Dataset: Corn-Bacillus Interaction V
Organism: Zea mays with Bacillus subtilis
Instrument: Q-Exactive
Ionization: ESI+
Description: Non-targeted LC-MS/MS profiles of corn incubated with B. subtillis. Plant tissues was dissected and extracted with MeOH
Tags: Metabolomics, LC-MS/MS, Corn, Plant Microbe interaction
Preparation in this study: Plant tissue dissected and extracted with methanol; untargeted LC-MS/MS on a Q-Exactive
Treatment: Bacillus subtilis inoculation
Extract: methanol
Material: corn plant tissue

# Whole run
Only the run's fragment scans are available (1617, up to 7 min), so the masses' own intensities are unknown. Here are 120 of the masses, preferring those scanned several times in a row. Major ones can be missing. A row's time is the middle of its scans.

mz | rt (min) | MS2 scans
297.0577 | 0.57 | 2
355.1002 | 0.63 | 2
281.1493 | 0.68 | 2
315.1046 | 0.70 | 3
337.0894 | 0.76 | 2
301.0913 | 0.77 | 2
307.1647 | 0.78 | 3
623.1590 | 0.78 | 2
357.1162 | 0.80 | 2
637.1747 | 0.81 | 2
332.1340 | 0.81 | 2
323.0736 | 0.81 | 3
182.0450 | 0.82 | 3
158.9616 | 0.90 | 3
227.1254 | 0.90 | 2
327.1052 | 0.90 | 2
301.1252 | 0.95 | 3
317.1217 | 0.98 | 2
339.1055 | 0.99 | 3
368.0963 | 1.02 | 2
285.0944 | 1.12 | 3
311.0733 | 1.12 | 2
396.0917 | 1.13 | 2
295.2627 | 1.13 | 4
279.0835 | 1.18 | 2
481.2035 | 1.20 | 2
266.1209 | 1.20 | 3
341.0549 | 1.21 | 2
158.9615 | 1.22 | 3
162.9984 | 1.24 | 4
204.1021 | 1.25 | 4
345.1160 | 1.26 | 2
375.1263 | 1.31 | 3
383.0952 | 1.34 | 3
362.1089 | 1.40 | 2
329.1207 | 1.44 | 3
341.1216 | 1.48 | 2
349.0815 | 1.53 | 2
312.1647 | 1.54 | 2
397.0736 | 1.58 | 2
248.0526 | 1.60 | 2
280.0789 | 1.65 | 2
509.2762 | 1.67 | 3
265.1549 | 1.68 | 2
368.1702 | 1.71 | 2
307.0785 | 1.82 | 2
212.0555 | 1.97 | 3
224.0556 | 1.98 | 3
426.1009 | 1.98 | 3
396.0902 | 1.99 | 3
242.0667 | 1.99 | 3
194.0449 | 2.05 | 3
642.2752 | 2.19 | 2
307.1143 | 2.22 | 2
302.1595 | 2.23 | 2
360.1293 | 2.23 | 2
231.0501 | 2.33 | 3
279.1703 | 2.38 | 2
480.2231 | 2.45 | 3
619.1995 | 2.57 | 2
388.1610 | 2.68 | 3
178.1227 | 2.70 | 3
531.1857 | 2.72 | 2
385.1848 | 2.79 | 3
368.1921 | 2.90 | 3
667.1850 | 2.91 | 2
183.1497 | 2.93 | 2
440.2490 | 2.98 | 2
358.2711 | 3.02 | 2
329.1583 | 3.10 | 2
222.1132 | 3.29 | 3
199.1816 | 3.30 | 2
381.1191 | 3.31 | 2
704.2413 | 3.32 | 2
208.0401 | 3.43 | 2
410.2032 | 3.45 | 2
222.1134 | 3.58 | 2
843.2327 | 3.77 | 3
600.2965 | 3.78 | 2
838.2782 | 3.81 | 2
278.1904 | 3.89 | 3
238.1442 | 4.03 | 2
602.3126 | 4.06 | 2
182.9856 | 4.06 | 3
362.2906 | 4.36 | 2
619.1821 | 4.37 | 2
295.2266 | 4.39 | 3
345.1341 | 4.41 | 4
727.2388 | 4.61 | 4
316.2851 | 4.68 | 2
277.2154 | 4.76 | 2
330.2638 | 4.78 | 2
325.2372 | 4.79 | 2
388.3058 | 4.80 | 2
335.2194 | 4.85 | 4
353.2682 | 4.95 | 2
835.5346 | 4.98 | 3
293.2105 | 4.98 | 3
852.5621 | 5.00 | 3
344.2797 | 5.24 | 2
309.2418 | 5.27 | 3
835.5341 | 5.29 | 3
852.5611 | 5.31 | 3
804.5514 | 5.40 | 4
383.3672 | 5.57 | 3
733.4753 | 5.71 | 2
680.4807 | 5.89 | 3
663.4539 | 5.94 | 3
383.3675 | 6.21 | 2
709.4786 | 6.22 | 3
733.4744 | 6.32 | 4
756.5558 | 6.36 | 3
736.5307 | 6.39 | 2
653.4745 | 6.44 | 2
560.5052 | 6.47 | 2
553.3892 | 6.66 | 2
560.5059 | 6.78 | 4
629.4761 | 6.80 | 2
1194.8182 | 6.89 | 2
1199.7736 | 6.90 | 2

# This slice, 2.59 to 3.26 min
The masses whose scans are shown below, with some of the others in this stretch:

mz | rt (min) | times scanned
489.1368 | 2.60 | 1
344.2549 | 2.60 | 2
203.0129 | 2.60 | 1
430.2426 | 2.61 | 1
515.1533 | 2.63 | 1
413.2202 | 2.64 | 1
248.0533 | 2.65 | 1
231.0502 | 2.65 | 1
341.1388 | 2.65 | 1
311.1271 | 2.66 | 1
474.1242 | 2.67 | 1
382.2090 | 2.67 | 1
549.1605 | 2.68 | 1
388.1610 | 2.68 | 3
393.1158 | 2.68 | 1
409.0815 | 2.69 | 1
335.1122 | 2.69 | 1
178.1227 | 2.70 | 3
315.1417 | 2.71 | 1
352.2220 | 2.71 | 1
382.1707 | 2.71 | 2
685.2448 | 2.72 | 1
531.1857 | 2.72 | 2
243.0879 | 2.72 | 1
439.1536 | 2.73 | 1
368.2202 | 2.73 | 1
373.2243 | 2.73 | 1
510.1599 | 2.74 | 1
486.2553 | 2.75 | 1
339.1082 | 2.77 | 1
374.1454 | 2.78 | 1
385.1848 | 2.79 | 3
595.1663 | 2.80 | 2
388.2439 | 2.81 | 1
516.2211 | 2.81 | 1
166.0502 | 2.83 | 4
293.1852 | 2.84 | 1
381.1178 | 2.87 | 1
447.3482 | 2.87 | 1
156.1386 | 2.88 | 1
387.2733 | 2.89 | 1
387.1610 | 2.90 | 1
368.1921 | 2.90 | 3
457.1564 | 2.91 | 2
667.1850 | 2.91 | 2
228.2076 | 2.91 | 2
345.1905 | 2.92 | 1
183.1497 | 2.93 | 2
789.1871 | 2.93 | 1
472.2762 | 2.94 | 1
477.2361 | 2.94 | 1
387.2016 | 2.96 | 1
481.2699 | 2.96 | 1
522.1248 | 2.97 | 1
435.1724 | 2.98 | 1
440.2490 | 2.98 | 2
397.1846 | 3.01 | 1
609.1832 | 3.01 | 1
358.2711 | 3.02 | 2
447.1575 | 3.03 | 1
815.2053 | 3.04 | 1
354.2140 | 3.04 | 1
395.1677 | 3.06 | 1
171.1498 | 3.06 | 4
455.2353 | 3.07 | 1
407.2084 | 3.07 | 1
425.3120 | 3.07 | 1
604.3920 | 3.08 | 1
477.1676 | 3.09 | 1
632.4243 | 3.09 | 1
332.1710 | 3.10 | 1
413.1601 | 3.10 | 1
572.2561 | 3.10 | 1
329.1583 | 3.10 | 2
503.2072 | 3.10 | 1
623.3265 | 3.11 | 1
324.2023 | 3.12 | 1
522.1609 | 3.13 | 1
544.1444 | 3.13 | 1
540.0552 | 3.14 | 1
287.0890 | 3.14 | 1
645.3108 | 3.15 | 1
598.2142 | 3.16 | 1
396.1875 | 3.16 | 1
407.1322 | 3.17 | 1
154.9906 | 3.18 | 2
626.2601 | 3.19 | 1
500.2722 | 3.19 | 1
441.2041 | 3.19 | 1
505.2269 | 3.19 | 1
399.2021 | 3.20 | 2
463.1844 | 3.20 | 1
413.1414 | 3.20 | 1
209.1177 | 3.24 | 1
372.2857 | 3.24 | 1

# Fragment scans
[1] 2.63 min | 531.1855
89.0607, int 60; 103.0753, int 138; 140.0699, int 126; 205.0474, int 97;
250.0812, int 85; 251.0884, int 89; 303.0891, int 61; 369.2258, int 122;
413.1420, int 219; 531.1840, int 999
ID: Low-mass fragments fit 103.0753 C5H11O2+.

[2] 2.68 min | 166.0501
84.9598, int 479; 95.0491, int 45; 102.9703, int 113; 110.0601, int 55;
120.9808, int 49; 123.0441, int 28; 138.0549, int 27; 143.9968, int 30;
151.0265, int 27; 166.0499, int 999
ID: Reads as calcium adduct ion (CaC2H12N3O3+). Estimated probability 0.59.

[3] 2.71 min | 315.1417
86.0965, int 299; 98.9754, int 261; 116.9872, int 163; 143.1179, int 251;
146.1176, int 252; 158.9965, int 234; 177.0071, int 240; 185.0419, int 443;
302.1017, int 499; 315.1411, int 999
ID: Low-mass fragments fit 146.1176 C7H16NO2+, 143.1179 C7H15N2O+, 86.0965 C5H12N+.

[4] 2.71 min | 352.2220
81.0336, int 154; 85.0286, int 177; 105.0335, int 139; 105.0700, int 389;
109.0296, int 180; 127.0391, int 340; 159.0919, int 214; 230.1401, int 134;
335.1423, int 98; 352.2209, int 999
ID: Tentative composition C16H31N3NaO4+. Another ion of the same compound would help confirm this. Estimated probability 0.65.
Annotated peaks:
  m/z 352.2209 precursor
  m/z 159.0919 C10H11N2+
  m/z 127.0391 C6H7O3+
  m/z 105.0700 C8H9+
  m/z 105.0335 C7H5O+
  m/z 85.0286 C4H5O2+
  m/z 81.0336 C5H5O+

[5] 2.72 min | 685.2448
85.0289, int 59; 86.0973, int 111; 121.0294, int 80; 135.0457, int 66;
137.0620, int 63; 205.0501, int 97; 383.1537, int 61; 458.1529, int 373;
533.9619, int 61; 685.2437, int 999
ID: Low-mass fragments fit 85.0289 C4H5O2+.

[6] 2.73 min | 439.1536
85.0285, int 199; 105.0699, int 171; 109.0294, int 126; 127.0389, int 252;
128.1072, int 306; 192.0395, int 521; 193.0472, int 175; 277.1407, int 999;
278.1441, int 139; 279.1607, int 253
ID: Low-mass fragments fit 128.1072 C7H14NO+, 127.0389 C6H7O3+, 105.0699 C8H9+, 85.0285 C4H5O2+.

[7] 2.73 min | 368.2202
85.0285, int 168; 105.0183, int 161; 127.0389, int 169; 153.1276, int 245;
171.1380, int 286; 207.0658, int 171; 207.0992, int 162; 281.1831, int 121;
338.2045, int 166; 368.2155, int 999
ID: Low-mass fragments fit 153.1276 C10H17O+, 105.0183 C3H5O4+, 85.0285 C4H5O2+. Tentative formulas, best first: C16H35NO6P+ 0.09.

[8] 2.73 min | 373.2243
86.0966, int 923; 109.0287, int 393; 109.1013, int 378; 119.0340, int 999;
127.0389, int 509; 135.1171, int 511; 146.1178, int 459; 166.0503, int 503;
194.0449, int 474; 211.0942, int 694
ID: Low-mass fragments fit 146.1178 C7H16NO2+, 135.1171 C10H15+, 127.0389 C6H7O3+, 109.1013 C8H13+, 109.0287 C6H5O2+, 86.0966 C5H12N+.

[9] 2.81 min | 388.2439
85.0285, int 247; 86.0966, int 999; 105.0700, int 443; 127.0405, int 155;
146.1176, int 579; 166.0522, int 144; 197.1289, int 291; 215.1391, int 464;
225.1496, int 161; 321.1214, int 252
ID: Tentative composition C18H34N3O6+. Estimated probability 0.61.
Annotated peaks:
  m/z 225.1496 C13H21O3+
  m/z 215.1391 C10H19N2O3+
  m/z 197.1289 C10H17N2O2+
  m/z 166.0522 C11H6N2+•
  m/z 146.1176 C7H16NO2+
  m/z 105.0700 C8H9+
  m/z 86.0966 C5H12N+
  m/z 85.0285 C4H5O2+

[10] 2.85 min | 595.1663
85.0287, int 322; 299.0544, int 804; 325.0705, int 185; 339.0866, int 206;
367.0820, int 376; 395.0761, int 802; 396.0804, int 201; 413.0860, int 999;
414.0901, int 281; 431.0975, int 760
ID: Ion formula C27H31O15+; adduct and structure open. Estimated probability 1.00.
Annotated peaks:
  m/z 431.0975 C21H19O10+
  m/z 413.0860 C21H17O9+
  m/z 367.0820 C20H15O7+
  m/z 339.0866 C19H15O6+
  m/z 325.0705 C18H13O6+
  m/z 299.0544 C16H11O6+
  m/z 85.0287 C4H5O2+

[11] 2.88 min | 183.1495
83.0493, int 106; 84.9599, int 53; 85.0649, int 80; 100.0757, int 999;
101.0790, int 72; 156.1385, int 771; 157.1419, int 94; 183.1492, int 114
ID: C10H19N2O+; most likely C10H18N2O as [M+H]+. No structure assigned. Estimated probability 0.98.
Annotated peaks:
  m/z 183.1492 precursor
  m/z 156.1385 C9H18NO+ (HCN lost)
  m/z 100.0757 C5H10NO+ (C5H9N lost)
  m/z 85.0649 C5H9O+ (C5H10N2 lost)
  m/z 83.0493 C5H7O+

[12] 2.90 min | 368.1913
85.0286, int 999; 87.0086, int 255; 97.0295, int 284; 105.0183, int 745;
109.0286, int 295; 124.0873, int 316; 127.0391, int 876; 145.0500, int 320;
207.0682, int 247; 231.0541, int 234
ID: C15H30NO9+; most likely C15H26O9 as [M+NH4]+. No structure assigned. Estimated probability 0.95. Likely class: Fatty Acyls.
Annotated peaks:
  m/z 145.0500 C6H9O4+
  m/z 127.0391 C6H7O3+
  m/z 109.0286 C6H5O2+
  m/z 105.0183 C3H5O4+
  m/z 87.0086 C3H3O3+
  m/z 85.0286 C4H5O2+
Chance of each structure for C15H26O9 [M+NH4]+:
  CCCCCCOC1OC(COC(=O)CC(=O)O)C(O)C(O)C1O (in silico): 0.18
  something else: 0.82

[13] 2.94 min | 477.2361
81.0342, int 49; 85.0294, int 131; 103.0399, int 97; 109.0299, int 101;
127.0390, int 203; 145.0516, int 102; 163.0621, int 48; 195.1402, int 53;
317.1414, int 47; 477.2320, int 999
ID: Low-mass fragments fit 127.0390 C6H7O3+, 81.0342 C5H5O+.

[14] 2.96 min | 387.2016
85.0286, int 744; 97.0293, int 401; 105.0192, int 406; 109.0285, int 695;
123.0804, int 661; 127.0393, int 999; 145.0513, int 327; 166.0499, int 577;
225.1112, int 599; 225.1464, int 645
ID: Low-mass fragments fit 127.0393 C6H7O3+, 109.0285 C6H5O2+, 97.0293 C5H5O2+, 85.0286 C4H5O2+.

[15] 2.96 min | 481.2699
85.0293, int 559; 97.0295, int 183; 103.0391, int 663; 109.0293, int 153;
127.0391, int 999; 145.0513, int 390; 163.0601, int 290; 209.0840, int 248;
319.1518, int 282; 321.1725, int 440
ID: Low-mass fragments fit 127.0391 C6H7O3+, 103.0391 C4H7O3+.

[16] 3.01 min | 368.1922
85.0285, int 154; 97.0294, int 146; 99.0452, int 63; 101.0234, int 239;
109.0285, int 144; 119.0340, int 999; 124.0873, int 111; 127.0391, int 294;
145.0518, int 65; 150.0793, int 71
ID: C15H30NO9+; most likely C15H26O9 as [M+NH4]+. No structure assigned. Estimated probability 0.94.
Annotated peaks:
  m/z 127.0391 C6H7O3+
  m/z 119.0340 C4H7O4+
  m/z 109.0285 C6H5O2+
  m/z 101.0234 C4H5O3+
  m/z 85.0285 C4H5O2+

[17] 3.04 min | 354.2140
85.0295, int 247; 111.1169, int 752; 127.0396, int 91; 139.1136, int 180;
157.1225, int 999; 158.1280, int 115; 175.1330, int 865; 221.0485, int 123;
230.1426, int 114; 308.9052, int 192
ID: Tentative composition C16H28N5O4+. This spectrum alone may not be enough to confirm it. Estimated probability 0.71.
Annotated peaks:
  m/z 230.1426 C14H18N2O+•
  m/z 175.1330 C9H19O3+
  m/z 157.1225 C9H17O2+
  m/z 127.0396 C6H7O3+
  m/z 111.1169 C8H15+

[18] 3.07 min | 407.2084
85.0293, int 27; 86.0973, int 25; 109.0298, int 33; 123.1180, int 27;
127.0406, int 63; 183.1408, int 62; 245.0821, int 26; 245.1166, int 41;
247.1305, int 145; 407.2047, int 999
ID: No confident match or formula.

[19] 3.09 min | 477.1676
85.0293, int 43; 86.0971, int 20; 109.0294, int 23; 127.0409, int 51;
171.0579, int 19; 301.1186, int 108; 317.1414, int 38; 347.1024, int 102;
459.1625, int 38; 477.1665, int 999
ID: Low-mass fragments fit 86.0971 C5H12N+.

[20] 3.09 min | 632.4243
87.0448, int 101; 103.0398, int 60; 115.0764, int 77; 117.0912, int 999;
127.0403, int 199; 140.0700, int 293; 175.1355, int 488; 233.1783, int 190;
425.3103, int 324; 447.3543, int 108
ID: Low-mass fragments fit 117.0912 C6H13O2+, 87.0448 C4H7O2+.

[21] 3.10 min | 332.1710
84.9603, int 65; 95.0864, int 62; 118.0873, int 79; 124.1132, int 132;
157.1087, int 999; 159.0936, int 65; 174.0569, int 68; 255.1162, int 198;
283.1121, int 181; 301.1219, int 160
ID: No annotation.

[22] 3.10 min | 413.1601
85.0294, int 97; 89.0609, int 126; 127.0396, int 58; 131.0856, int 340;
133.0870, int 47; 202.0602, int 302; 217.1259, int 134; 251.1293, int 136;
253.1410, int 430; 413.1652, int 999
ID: Low-mass fragments fit 131.0856 C10H11+, 127.0396 C6H7O3+.

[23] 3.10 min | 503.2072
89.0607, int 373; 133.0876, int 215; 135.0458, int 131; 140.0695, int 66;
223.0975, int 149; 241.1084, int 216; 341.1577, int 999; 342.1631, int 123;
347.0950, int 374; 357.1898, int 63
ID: Unknown.

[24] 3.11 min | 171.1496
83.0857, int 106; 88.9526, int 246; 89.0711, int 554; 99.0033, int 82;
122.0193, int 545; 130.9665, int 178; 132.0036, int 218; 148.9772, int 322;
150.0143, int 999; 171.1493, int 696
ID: Tentative composition C9H19N2O+. This spectrum alone may not be enough to confirm it. Much of the strong signal is not assigned to this ion.

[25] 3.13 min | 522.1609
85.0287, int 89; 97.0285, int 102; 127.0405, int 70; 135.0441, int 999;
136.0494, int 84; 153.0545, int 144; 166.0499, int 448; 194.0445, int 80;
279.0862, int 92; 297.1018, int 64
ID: Low-mass fragments fit 97.0285 C5H5O2+, 85.0287 C4H5O2+.

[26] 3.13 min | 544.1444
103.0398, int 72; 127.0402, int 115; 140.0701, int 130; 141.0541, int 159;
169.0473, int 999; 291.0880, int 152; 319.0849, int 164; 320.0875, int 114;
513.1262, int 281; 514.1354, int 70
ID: Tentative composition C26H26NO12+. This scan alone may not settle the call.

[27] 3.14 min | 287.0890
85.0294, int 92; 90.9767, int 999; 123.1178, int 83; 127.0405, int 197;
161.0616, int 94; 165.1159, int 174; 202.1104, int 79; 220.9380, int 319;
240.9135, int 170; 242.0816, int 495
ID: Tentative composition C14H16NaO5+. Another ion of the same compound would help confirm this. Much of the strong signal is not assigned to this ion.

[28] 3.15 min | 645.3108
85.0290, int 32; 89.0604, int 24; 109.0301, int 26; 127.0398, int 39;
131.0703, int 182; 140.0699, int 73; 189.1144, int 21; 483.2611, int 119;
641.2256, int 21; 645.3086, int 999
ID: Low-mass fragments fit 131.0703 C6H11O3+, 127.0398 C6H7O3+, 89.0604 C4H9O2+, 85.0290 C4H5O2+.

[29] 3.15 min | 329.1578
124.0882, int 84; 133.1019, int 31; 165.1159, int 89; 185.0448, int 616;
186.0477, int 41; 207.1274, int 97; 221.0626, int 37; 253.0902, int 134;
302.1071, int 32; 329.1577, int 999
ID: C14H26NaO7+; most likely C14H26O7 as [M+Na]+. No structure assigned.

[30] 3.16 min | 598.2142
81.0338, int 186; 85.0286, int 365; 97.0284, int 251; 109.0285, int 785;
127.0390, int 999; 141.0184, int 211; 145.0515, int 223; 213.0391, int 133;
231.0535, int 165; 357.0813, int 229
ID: Low-mass fragments fit 127.0390 C6H7O3+, 109.0285 C6H5O2+, 97.0284 C5H5O2+, 85.0286 C4H5O2+, 81.0338 C5H5O+.

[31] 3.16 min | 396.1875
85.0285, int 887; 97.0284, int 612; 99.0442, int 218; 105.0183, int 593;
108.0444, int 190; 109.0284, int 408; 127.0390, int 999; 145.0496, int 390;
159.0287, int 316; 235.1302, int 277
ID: C16H30NO10+; most likely C16H26O10 as [M+NH4]+. No structure assigned. Estimated probability 0.80.
Annotated peaks:
  m/z 159.0287 C6H7O5+
  m/z 145.0496 C6H9O4+
  m/z 127.0390 C6H7O3+
  m/z 109.0284 C6H5O2+
  m/z 105.0183 C3H5O4+
  m/z 99.0442 C5H7O2+
  m/z 97.0284 C5H5O2+
  m/z 85.0285 C4H5O2+
Chance of each structure for C16H26O10 [M+NH4]+:
  CCCCCCC(=O)OC1OC(COC(=O)CC(=O)O)C(O)C(O)C1O (in silico): 0.15
  something else: 0.85

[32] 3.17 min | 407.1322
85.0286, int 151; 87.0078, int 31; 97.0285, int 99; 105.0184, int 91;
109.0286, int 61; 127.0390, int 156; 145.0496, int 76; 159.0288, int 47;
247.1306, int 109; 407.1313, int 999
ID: Low-mass fragments fit 127.0390 C6H7O3+, 109.0286 C6H5O2+, 105.0184 C3H5O4+, 97.0285 C5H5O2+, 87.0078 C3H3O3+, 85.0286 C4H5O2+. Tentative formulas, best first: C14H24N4O8P+ 0.15.

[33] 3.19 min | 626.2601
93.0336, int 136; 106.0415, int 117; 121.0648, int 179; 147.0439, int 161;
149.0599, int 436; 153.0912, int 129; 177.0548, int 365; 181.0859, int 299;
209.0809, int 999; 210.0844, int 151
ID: Tentative composition C33H40NO11+. Estimated probability 0.75.
Annotated peaks:
  m/z 209.0809 C11H13O4+
  m/z 181.0859 C10H13O3+
  m/z 177.0548 C10H9O3+
  m/z 153.0912 C9H13O2+
  m/z 149.0599 C9H9O2+
  m/z 147.0439 C9H7O2+
  m/z 121.0648 C8H9O+
  m/z 106.0415 C7H6O+•
  m/z 93.0336 C6H5O+

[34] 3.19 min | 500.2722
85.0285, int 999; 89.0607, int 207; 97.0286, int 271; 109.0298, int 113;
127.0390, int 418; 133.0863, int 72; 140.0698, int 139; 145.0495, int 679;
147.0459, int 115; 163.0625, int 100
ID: C21H42NO12+; most likely C21H38O12 as [M+NH4]+. No structure assigned. Estimated probability 0.74.
Annotated peaks:
  m/z 145.0495 C6H9O4+
  m/z 133.0863 C6H13O3+
  m/z 127.0390 C6H7O3+
  m/z 97.0286 C5H5O2+
  m/z 89.0607 C4H9O2+
  m/z 85.0285 C4H5O2+

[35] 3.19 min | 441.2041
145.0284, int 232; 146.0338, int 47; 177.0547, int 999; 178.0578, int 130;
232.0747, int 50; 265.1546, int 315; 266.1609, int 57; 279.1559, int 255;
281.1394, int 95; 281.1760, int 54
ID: [M+H]+ of C24H28N2O6. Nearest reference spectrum Diferuloyl putrescine, C(=Cc1ccc(O)c(OC)c1)C(=O)NCCCCNC(=O)C=Cc1ccc(O)c(OC)c1; the fit is partial, so an isomer is as likely. (Benzenoids / Phenols).
Annotated peaks:
  m/z 265.1546 C14H21N2O3+
  m/z 177.0547 C10H9O3+
  m/z 145.0284 C9H5O2+

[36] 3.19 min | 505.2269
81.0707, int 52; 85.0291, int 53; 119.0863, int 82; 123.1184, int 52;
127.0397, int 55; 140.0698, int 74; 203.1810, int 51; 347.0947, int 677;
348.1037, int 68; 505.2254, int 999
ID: Appears at about the same time as scan 34, and the two masses fit one molecule, C21H38O12, as [M+NH4]+ there and [M+Na]+ here. That would make the ion C21H38NaO12+.
Annotated peaks:
  m/z 505.2254 precursor
  m/z 347.0947 C12H20NaO10+
  m/z 127.0397 C6H7O3+
  m/z 119.0863 C9H11+
  m/z 85.0291 C4H5O2+
  m/z 81.0707 C6H9+

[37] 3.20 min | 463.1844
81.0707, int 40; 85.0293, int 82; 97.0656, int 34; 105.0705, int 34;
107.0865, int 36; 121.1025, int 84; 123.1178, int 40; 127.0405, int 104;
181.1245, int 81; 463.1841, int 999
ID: Appears at about the same time as scan 35, and together they fit one molecule, C24H28N2O6, as [M+H]+ there and [M+Na]+ here. So this ion is probably C24H28N2NaO6+.
Annotated peaks:
  m/z 463.1841 precursor
  m/z 123.1178 C9H15+
  m/z 107.0865 C8H11+
  m/z 105.0705 C8H9+
  m/z 97.0656 C6H9O+
  m/z 85.0293 C4H5O2+
  m/z 81.0707 C6H9+

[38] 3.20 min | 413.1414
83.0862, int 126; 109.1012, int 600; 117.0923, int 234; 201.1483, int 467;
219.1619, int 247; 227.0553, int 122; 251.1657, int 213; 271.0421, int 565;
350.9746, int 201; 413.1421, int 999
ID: C17H26NaO10+; most likely C17H26O10 as [M+Na]+. No structure assigned. This scan alone may not settle the call. Estimated probability 0.87.
Annotated peaks:
  m/z 413.1421 precursor
  m/z 271.0421 C9H12NaO8+
  m/z 227.0553 C10H11O6+
  m/z 201.1483 C11H21O3+
  m/z 109.1012 C8H13+
  m/z 83.0862 C6H11+

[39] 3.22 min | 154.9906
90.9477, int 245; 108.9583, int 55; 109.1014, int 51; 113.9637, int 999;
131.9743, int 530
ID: Reads as iron adduct ion (FeC4H7N2O+). Estimated probability 0.92.

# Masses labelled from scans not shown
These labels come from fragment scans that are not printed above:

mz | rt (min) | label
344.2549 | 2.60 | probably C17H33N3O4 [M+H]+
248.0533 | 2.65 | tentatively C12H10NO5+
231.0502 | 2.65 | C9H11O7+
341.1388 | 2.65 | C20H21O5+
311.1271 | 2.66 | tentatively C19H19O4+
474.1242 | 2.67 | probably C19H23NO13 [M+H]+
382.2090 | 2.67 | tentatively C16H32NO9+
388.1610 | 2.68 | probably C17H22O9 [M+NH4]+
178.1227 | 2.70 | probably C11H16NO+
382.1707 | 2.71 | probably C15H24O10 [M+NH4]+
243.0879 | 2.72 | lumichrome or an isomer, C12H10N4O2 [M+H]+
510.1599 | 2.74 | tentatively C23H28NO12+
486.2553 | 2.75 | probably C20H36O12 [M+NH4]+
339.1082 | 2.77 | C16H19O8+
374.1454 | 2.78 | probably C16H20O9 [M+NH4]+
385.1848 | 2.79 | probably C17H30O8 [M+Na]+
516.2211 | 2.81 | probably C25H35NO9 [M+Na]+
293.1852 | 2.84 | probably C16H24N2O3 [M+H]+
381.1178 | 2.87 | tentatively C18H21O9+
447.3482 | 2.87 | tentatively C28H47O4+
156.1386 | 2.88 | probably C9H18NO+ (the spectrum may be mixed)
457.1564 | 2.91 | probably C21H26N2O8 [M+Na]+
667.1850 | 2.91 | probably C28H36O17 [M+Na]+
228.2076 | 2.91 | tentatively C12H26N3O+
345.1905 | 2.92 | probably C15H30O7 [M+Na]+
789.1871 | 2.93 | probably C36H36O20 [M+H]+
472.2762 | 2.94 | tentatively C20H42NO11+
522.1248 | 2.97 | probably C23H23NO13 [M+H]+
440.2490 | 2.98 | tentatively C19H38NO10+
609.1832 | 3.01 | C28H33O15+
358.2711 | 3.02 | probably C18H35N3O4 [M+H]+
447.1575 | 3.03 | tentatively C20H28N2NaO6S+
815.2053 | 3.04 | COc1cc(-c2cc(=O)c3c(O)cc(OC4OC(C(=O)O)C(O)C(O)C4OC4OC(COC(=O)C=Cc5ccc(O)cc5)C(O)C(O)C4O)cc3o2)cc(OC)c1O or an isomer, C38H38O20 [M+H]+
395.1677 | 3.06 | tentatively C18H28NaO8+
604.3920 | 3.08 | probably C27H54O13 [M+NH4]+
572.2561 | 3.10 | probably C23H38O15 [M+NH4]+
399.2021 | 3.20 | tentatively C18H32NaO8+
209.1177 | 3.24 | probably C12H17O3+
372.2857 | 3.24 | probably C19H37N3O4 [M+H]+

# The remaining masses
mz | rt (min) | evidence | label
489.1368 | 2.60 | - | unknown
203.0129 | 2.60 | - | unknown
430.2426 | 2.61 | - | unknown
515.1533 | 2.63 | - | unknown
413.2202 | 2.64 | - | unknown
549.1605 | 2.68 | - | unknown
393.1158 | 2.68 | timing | probably [M+Na]+ of the molecule that gives 388.1610 (C17H22O9)
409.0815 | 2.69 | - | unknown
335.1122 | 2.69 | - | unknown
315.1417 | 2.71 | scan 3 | unknown
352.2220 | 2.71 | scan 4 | tentatively C16H31N3NaO4+
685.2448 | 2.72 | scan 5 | unknown
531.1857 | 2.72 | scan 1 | unknown
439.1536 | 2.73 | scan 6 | unknown
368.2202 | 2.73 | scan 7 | unknown
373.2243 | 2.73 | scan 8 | unknown
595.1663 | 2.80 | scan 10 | C27H31O15+
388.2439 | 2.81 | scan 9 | tentatively C18H34N3O6+
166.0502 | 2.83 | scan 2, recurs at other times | probably a calcium adduct ion (perhaps background, or a peak's tail)
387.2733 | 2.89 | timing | probably [2M+Na]+ of the molecule that gives 183.1497 (C10H18N2O)
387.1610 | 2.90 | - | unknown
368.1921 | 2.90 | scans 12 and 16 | probably C15H26O9 [M+NH4]+
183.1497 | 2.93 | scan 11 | probably C10H18N2O [M+H]+
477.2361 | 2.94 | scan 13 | unknown
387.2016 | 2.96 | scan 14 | unknown
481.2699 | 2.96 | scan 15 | unknown
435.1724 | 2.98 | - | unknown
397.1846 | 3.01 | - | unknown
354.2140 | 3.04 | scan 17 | tentatively C16H28N5O4+
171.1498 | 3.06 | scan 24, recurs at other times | tentatively C9H19N2O+ (the spectrum may be mixed) (perhaps background, or a peak's tail)
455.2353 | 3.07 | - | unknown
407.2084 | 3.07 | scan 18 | unknown
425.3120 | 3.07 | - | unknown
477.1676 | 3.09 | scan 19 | unknown
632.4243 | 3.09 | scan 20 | unknown
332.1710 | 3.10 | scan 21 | unknown
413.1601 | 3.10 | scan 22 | unknown
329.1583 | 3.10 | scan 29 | probably C14H26O7 [M+Na]+
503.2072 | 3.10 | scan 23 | unknown
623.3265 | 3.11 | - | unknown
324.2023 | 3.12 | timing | probably [M+NH4]+ of the molecule that gives 329.1583 (C14H26O7)
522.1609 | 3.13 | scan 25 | unknown
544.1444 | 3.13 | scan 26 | tentatively C26H26NO12+
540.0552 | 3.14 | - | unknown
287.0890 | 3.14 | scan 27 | tentatively C14H16NaO5+ (the spectrum may be mixed)
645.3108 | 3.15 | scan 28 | unknown
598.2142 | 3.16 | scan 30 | unknown
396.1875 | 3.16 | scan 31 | probably C16H26O10 [M+NH4]+
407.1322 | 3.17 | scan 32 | unknown
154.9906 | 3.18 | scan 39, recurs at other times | probably an iron adduct ion (perhaps background, or a peak's tail)
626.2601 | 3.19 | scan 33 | tentatively C33H40NO11+
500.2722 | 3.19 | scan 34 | probably C21H38O12 [M+NH4]+
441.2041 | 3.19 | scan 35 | tentatively Diferuloyl putrescine or an isomer, C24H28N2O6 [M+H]+
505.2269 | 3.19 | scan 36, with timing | probably [M+Na]+ of the molecule that gives 500.2722 (C21H38O12)
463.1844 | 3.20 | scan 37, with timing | probably [M+Na]+ of the molecule that gives 441.2041 (tentatively Diferuloyl putrescine or an isomer)
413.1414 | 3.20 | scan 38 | probably C17H26O10 [M+Na]+

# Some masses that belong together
- At 2.68 min, 2 masses probably come from one molecule, C17H22O9: 388.1610 [M+NH4]+ and 393.1158 [M+Na]+.
- At 2.93 min, 2 masses probably come from one molecule, C10H18N2O: 183.1497 [M+H]+ and 387.2733 [2M+Na]+.
- At 3.10 min, 2 masses probably come from one molecule, C14H26O7: 329.1583 [M+Na]+ and 324.2023 [M+NH4]+.
- At 3.19 min, 2 masses probably come from one molecule, C21H38O12: 500.2722 [M+NH4]+ and 505.2269 [M+Na]+.
- At 3.19 min, 2 masses probably come from one molecule, tentatively Diferuloyl putrescine or an isomer (C24H28N2O6): 441.2041 [M+H]+ and 463.1844 [M+Na]+.